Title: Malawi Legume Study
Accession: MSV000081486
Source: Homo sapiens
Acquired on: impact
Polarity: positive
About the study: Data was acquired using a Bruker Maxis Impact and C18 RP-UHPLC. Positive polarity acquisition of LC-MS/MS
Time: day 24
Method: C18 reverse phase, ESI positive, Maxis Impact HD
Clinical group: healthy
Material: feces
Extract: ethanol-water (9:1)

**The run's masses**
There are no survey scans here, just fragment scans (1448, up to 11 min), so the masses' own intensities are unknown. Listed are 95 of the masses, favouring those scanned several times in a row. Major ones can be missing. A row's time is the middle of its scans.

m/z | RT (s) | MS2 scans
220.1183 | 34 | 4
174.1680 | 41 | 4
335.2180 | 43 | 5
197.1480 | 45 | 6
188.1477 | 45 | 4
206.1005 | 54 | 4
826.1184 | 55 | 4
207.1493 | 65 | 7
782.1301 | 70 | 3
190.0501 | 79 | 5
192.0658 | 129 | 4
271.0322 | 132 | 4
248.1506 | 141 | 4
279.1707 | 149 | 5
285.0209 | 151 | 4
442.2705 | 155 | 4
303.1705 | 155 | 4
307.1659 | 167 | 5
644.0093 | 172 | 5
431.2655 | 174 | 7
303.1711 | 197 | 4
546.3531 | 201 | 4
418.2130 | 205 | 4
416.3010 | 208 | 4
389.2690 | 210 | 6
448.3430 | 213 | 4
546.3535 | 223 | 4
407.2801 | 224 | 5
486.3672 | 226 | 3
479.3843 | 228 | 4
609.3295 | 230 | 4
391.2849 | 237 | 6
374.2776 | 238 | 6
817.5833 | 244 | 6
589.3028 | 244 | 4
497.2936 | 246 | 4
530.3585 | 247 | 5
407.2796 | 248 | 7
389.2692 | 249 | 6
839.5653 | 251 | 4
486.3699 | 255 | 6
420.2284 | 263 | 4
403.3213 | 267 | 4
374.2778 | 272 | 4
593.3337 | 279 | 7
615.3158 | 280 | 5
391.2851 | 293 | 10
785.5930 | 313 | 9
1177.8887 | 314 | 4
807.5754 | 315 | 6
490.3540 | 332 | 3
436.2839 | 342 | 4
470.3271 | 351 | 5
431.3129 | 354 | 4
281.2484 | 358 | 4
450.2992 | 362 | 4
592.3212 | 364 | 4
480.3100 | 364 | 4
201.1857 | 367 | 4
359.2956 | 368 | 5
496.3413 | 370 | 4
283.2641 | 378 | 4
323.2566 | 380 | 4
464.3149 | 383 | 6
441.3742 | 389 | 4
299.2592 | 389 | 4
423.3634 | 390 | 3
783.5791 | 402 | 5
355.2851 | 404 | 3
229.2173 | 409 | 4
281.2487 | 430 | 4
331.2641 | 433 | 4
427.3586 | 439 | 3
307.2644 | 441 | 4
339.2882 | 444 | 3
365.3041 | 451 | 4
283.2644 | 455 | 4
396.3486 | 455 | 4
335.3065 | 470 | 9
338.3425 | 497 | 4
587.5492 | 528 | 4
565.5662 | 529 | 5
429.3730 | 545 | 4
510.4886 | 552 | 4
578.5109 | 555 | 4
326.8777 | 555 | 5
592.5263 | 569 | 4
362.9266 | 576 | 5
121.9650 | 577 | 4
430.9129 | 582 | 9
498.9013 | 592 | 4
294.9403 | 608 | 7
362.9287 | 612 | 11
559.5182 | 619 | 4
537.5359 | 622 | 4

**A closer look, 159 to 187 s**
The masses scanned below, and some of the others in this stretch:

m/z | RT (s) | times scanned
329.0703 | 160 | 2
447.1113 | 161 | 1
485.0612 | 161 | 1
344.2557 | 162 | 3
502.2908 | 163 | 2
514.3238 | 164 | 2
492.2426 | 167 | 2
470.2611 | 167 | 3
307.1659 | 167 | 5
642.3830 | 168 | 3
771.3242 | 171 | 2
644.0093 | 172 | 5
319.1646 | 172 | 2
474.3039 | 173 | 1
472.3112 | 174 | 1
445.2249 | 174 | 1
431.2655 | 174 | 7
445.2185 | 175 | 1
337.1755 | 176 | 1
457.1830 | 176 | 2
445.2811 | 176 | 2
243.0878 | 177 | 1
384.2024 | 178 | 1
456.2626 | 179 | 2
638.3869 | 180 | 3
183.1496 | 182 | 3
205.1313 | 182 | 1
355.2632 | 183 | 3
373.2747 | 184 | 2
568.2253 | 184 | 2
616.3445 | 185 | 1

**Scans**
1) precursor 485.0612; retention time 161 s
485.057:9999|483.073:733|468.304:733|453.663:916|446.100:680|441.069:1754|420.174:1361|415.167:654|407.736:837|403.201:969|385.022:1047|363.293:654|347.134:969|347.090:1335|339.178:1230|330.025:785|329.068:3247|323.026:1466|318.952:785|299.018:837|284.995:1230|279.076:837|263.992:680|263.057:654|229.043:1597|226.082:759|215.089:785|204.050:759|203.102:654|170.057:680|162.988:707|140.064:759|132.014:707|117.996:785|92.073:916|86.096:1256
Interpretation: Losses from the precursor: CO2 to 441.069. By mass alone: 86.096 C5H12N+. Often a marker: 86.096 (leucine or isoleucine immonium); isomers are possible. No confident formula. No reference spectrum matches.

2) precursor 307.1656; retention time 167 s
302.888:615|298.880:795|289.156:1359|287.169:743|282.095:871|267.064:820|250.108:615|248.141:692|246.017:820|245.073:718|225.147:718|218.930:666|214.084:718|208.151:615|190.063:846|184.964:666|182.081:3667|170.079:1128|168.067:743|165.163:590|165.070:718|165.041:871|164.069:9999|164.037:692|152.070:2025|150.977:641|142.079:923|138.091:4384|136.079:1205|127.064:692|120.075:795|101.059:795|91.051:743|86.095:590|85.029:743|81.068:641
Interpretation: Likely formula C16H22N2O4 ([M+H]+, ion C16H23N2O4+).

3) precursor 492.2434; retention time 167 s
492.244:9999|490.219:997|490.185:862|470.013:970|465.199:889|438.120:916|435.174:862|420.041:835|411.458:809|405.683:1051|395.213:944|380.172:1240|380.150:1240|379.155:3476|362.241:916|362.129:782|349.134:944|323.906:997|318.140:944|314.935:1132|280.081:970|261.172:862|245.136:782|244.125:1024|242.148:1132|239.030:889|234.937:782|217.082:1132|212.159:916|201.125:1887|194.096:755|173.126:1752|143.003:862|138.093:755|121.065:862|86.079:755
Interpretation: The ion is C21H35N5NaO7+. This ion alone may not settle the call.

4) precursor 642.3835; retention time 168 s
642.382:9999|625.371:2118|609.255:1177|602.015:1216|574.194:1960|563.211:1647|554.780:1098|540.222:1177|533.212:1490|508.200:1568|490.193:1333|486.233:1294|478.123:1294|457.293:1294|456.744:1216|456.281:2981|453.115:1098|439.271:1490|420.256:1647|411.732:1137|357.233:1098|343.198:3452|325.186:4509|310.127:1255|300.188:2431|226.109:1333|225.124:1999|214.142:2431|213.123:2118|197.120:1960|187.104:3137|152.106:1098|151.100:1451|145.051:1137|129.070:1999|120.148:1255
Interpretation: Likely formula C29H51N7O9 ([M+H]+, ion C29H52N7O9+). A better scan would help confirm this.
Fragment ions:
- m/z 129.070 C10H9+
- m/z 145.051 C7H5N4+
- m/z 151.100 C9H13NO+•
- m/z 152.106 C7H12N4+•
- m/z 197.120 C14H15N+•
- m/z 213.123 C10H17N2O3+
- m/z 214.142 C7H16N7O+
- m/z 225.124 C11H17N2O3+
- m/z 226.109 C12H12N5+
- m/z 300.188 C9H26N5O6+
- m/z 357.233 C13H33N4O7+
- m/z 439.271 C24H39O7+
- m/z 486.233 C19H32N7O8+ (loss of C10H20O)
- m/z 642.382 C29H52N7O9+ (precursor)

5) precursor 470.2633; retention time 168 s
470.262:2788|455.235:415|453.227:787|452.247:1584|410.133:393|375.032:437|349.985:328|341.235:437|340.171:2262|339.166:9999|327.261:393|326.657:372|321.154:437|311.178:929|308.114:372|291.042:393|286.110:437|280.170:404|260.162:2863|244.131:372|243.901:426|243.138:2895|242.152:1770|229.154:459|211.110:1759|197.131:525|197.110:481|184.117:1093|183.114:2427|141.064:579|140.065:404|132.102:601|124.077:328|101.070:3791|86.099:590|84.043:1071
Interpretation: Likely formula C26H35N3O5 ([M+H]+, ion C26H36N3O5+). A better scan would help confirm this.
Structure candidates for C26H35N3O5 [M+H]+, most likely first:
- COc1cc(C=CC(=O)NCCCCNCCCNC(=O)CCc2ccc(O)cc2)ccc1O (in silico): 0.11
- COc1cc(C=CC(=O)NCCCNCCCCNC(=O)CCc2ccc(O)cc2)ccc1O (in silico): 0.06
- something else: 0.83
Fragment ions:
- m/z 84.043 C4H6NO+
- m/z 101.070 C4H9N2O+
- m/z 132.102 C6H14NO2+
- m/z 183.114 C9H15N2O2+
- m/z 197.131 C15H17+
- m/z 211.110 C13H13N3+•
- m/z 229.154 C11H21N2O3+
- m/z 243.138 C16H19O2+
- m/z 280.170 C19H22NO+ (loss of C7H14N2O4)
- m/z 470.262 C26H36N3O5+ (precursor)

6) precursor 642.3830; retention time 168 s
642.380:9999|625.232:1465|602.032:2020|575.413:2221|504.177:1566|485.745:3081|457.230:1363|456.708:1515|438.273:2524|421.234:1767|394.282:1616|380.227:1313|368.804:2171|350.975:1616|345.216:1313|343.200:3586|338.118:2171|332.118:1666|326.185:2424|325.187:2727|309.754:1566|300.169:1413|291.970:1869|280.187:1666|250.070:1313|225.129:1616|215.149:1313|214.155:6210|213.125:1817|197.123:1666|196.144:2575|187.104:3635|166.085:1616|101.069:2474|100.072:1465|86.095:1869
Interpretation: Likely formula C29H51N7O9 ([M+H]+, ion C29H52N7O9+). A better scan would help confirm this.
Fragment ions:
- m/z 196.144 C10H18N3O+
- m/z 213.125 C10H17N2O3+
- m/z 214.155 C10H20N3O2+
- m/z 225.129 C16H17O+
- m/z 421.234 C22H33N2O6+
- m/z 457.230 C20H33N4O8+ (loss of C9H19N3O)
- m/z 642.380 C29H52N7O9+ (precursor)

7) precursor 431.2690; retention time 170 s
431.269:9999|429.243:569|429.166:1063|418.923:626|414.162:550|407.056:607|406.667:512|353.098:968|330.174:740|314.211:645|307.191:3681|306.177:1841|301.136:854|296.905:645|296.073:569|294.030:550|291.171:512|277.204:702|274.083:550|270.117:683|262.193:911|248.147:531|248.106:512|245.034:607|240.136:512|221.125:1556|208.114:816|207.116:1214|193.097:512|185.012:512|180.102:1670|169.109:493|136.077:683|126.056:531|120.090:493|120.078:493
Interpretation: By mass alone: 136.077 C8H10NO+, 126.056 C6H8NO2+. Often a marker: 136.077 (tyrosine immonium); isomers are possible. No confident formula. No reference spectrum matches.

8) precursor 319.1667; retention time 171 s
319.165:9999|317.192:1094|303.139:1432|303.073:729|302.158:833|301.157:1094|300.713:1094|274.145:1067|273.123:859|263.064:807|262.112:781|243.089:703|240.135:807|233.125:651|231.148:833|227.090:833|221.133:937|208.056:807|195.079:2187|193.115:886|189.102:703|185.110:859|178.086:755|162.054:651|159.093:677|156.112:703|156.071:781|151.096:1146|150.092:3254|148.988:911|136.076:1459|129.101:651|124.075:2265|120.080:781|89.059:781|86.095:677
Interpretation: Tentative composition C17H23N2O4+. A better scan would help confirm this.

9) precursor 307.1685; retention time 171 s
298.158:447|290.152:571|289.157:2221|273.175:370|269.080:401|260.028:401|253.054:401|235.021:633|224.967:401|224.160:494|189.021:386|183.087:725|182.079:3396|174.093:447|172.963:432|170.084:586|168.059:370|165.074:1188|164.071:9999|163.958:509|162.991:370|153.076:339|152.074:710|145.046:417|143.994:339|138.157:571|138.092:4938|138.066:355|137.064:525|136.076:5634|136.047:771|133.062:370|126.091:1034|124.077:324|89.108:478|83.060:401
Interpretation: Losses from the precursor: H2O to 289.157. Ranked ion formulas (unconfirmed): C13H27N2O4S+ 0.29. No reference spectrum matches.

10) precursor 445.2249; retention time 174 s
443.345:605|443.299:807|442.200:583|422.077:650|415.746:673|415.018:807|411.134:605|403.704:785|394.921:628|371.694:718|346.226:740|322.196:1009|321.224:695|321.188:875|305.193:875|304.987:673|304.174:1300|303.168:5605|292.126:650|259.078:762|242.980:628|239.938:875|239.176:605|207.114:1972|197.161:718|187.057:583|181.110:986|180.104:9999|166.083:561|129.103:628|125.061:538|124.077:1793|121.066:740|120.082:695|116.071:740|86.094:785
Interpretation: By mass alone: 129.103 C6H13N2O+, 125.061 C7H9O2+, 124.077 C7H10NO+, 121.066 C8H9O+, 120.082 C8H10N+, 116.071 C5H10NO2+. No confident formula. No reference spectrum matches.

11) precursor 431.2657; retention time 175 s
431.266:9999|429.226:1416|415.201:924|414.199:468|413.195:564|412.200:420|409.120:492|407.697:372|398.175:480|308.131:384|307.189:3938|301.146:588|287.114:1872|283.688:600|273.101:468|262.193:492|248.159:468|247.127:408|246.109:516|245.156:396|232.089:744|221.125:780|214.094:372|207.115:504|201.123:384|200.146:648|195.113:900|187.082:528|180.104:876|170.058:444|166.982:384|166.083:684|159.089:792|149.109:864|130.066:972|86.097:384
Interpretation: By mass alone: 130.066 C9H8N+, 86.097 C5H12N+. Often a marker: 130.066 (indole methylene); isomers are possible. No confident formula. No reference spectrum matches.

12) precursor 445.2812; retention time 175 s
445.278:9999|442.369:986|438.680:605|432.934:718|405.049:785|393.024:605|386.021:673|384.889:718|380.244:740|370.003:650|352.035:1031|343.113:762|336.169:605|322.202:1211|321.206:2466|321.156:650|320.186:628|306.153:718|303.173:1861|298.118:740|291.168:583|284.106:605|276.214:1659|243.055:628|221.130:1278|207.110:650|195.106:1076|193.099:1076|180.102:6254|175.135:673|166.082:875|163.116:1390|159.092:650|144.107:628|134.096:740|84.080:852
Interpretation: By mass alone: 84.080 C5H10N+. No confident formula. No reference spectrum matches.

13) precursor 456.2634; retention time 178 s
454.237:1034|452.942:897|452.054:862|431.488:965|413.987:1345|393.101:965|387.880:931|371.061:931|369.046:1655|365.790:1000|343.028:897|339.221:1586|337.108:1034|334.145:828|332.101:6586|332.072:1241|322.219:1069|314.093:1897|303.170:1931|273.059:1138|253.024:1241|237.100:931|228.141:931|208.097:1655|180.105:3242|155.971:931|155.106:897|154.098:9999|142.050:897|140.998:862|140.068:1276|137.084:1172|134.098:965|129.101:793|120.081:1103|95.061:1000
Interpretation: By mass alone: 142.050 C6H8NO3+, 120.081 C8H10N+, 95.061 C5H7N2+. No confident formula. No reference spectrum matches.

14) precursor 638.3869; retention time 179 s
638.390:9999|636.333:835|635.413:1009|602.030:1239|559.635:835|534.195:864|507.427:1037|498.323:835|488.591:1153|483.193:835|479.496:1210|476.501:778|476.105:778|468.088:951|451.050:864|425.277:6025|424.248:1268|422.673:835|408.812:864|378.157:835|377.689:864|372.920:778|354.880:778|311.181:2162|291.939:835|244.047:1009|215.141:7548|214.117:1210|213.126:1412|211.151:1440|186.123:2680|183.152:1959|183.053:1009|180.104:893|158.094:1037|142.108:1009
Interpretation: Likely formula C30H51N7O8 ([M+H]+, ion C30H52N7O8+). Likely class: Polypeptides. A better scan would help confirm this.
Fragment ions:
- m/z 142.108 C5H12N5+
- m/z 214.117 C7H14N6O2+•
- m/z 215.141 C13H17N3+•
- m/z 378.157 C19H24NO7+
- m/z 424.248 C23H36O7+•
- m/z 498.323 C19H44N7O8+ (loss of C11H8)
- m/z 638.390 C30H52N7O8+ (precursor)

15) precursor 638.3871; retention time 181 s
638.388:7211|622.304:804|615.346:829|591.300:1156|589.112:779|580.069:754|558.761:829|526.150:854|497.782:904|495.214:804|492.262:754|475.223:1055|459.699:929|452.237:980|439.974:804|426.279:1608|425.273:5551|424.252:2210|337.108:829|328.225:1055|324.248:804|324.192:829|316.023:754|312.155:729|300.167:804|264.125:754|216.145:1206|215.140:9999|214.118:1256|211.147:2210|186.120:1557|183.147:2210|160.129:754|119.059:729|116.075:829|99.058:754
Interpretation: Likely formula C30H51N7O8 ([M+H]+, ion C30H52N7O8+). Likely class: Polypeptides. A better scan would help confirm this.
Fragment ions:
- m/z 119.059 C7H7N2+
- m/z 214.118 C9H16N3O3+
- m/z 215.140 C10H19N2O3+
- m/z 424.252 C15H34N7O7+
- m/z 452.237 C22H34N3O7+ (loss of C8H18N4O)
- m/z 475.223 C25H33NO8+•
- m/z 638.388 C30H52N7O8+ (precursor)

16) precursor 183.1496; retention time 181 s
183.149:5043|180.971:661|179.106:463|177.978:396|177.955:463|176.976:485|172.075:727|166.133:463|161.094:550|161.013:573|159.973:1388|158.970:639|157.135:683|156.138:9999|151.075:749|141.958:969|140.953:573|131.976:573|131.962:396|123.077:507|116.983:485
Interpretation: Likely formula C10H18N2O ([M+H]+, ion C10H19N2O+). A better scan would help confirm this.
Fragment ions:
- m/z 156.138 C9H18NO+ (loss of HCN)
- m/z 183.149 C10H19N2O+ (precursor)

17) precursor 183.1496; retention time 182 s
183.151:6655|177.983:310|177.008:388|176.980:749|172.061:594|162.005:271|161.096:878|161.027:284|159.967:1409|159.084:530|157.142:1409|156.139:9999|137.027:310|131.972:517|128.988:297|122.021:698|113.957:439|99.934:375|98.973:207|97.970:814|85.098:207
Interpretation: Losses from the precursor: HCN to 156.139. By mass alone: 156.139 C9H18NO+. No confident formula. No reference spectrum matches.

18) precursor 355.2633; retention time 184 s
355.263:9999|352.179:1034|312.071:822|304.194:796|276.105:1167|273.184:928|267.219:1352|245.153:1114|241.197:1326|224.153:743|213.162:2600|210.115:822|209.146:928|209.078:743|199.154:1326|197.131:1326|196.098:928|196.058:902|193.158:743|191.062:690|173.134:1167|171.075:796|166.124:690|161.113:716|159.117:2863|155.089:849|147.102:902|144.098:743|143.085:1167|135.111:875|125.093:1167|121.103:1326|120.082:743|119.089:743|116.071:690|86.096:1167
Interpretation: By mass alone: 173.134 C13H17+, 159.117 C12H15+, 147.102 C7H15O3+, 120.082 C8H10N+, 116.071 C5H10NO2+, 86.096 C5H12N+. Often a marker: 120.082 (phenylalanine immonium), 86.096 (leucine or isoleucine immonium); isomers are possible. No confident formula. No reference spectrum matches.

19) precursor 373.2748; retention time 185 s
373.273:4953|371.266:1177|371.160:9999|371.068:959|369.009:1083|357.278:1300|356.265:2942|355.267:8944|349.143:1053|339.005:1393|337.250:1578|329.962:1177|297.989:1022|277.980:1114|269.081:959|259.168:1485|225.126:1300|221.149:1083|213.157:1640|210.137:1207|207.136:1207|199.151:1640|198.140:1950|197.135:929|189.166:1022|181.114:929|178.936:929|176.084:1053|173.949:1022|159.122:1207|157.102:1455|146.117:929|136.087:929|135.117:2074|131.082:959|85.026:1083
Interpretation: Tentative composition C24H37O3+.

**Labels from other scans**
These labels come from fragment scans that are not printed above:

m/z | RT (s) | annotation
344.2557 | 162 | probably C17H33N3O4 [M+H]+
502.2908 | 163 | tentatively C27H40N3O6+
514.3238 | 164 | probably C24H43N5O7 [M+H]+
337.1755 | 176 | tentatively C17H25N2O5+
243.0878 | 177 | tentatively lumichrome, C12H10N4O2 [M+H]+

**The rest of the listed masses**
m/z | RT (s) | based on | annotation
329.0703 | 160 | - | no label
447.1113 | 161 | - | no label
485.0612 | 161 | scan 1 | no label
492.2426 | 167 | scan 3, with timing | probably C21H35N5NaO7+, though it may just be [M+Na]+ of the molecule that gives 470.2611 (C26H35N3O5)
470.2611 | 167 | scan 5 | probably C26H35N3O5 [M+H]+
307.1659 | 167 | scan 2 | probably C16H22N2O4 [M+H]+
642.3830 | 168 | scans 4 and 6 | probably C29H51N7O9 [M+H]+
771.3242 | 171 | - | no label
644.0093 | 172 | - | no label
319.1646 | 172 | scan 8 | tentatively C17H23N2O4+
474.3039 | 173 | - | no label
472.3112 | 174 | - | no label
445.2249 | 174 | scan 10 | no label
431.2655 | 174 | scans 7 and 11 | no label
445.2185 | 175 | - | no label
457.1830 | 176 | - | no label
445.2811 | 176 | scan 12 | no label
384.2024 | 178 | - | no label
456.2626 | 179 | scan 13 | no label
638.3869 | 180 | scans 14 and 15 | probably C30H51N7O8 [M+H]+
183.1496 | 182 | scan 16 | probably C10H18N2O [M+H]+
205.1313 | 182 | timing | probably [M+Na]+ of the molecule that gives 183.1496 (C10H18N2O)
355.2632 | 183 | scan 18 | no label
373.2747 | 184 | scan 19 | tentatively C24H37O3+
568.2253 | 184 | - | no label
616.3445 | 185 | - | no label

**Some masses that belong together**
- At 182 s, 2 masses probably come from one molecule, C10H18N2O: 183.1496 [M+H]+ and 205.1313 [M+Na]+.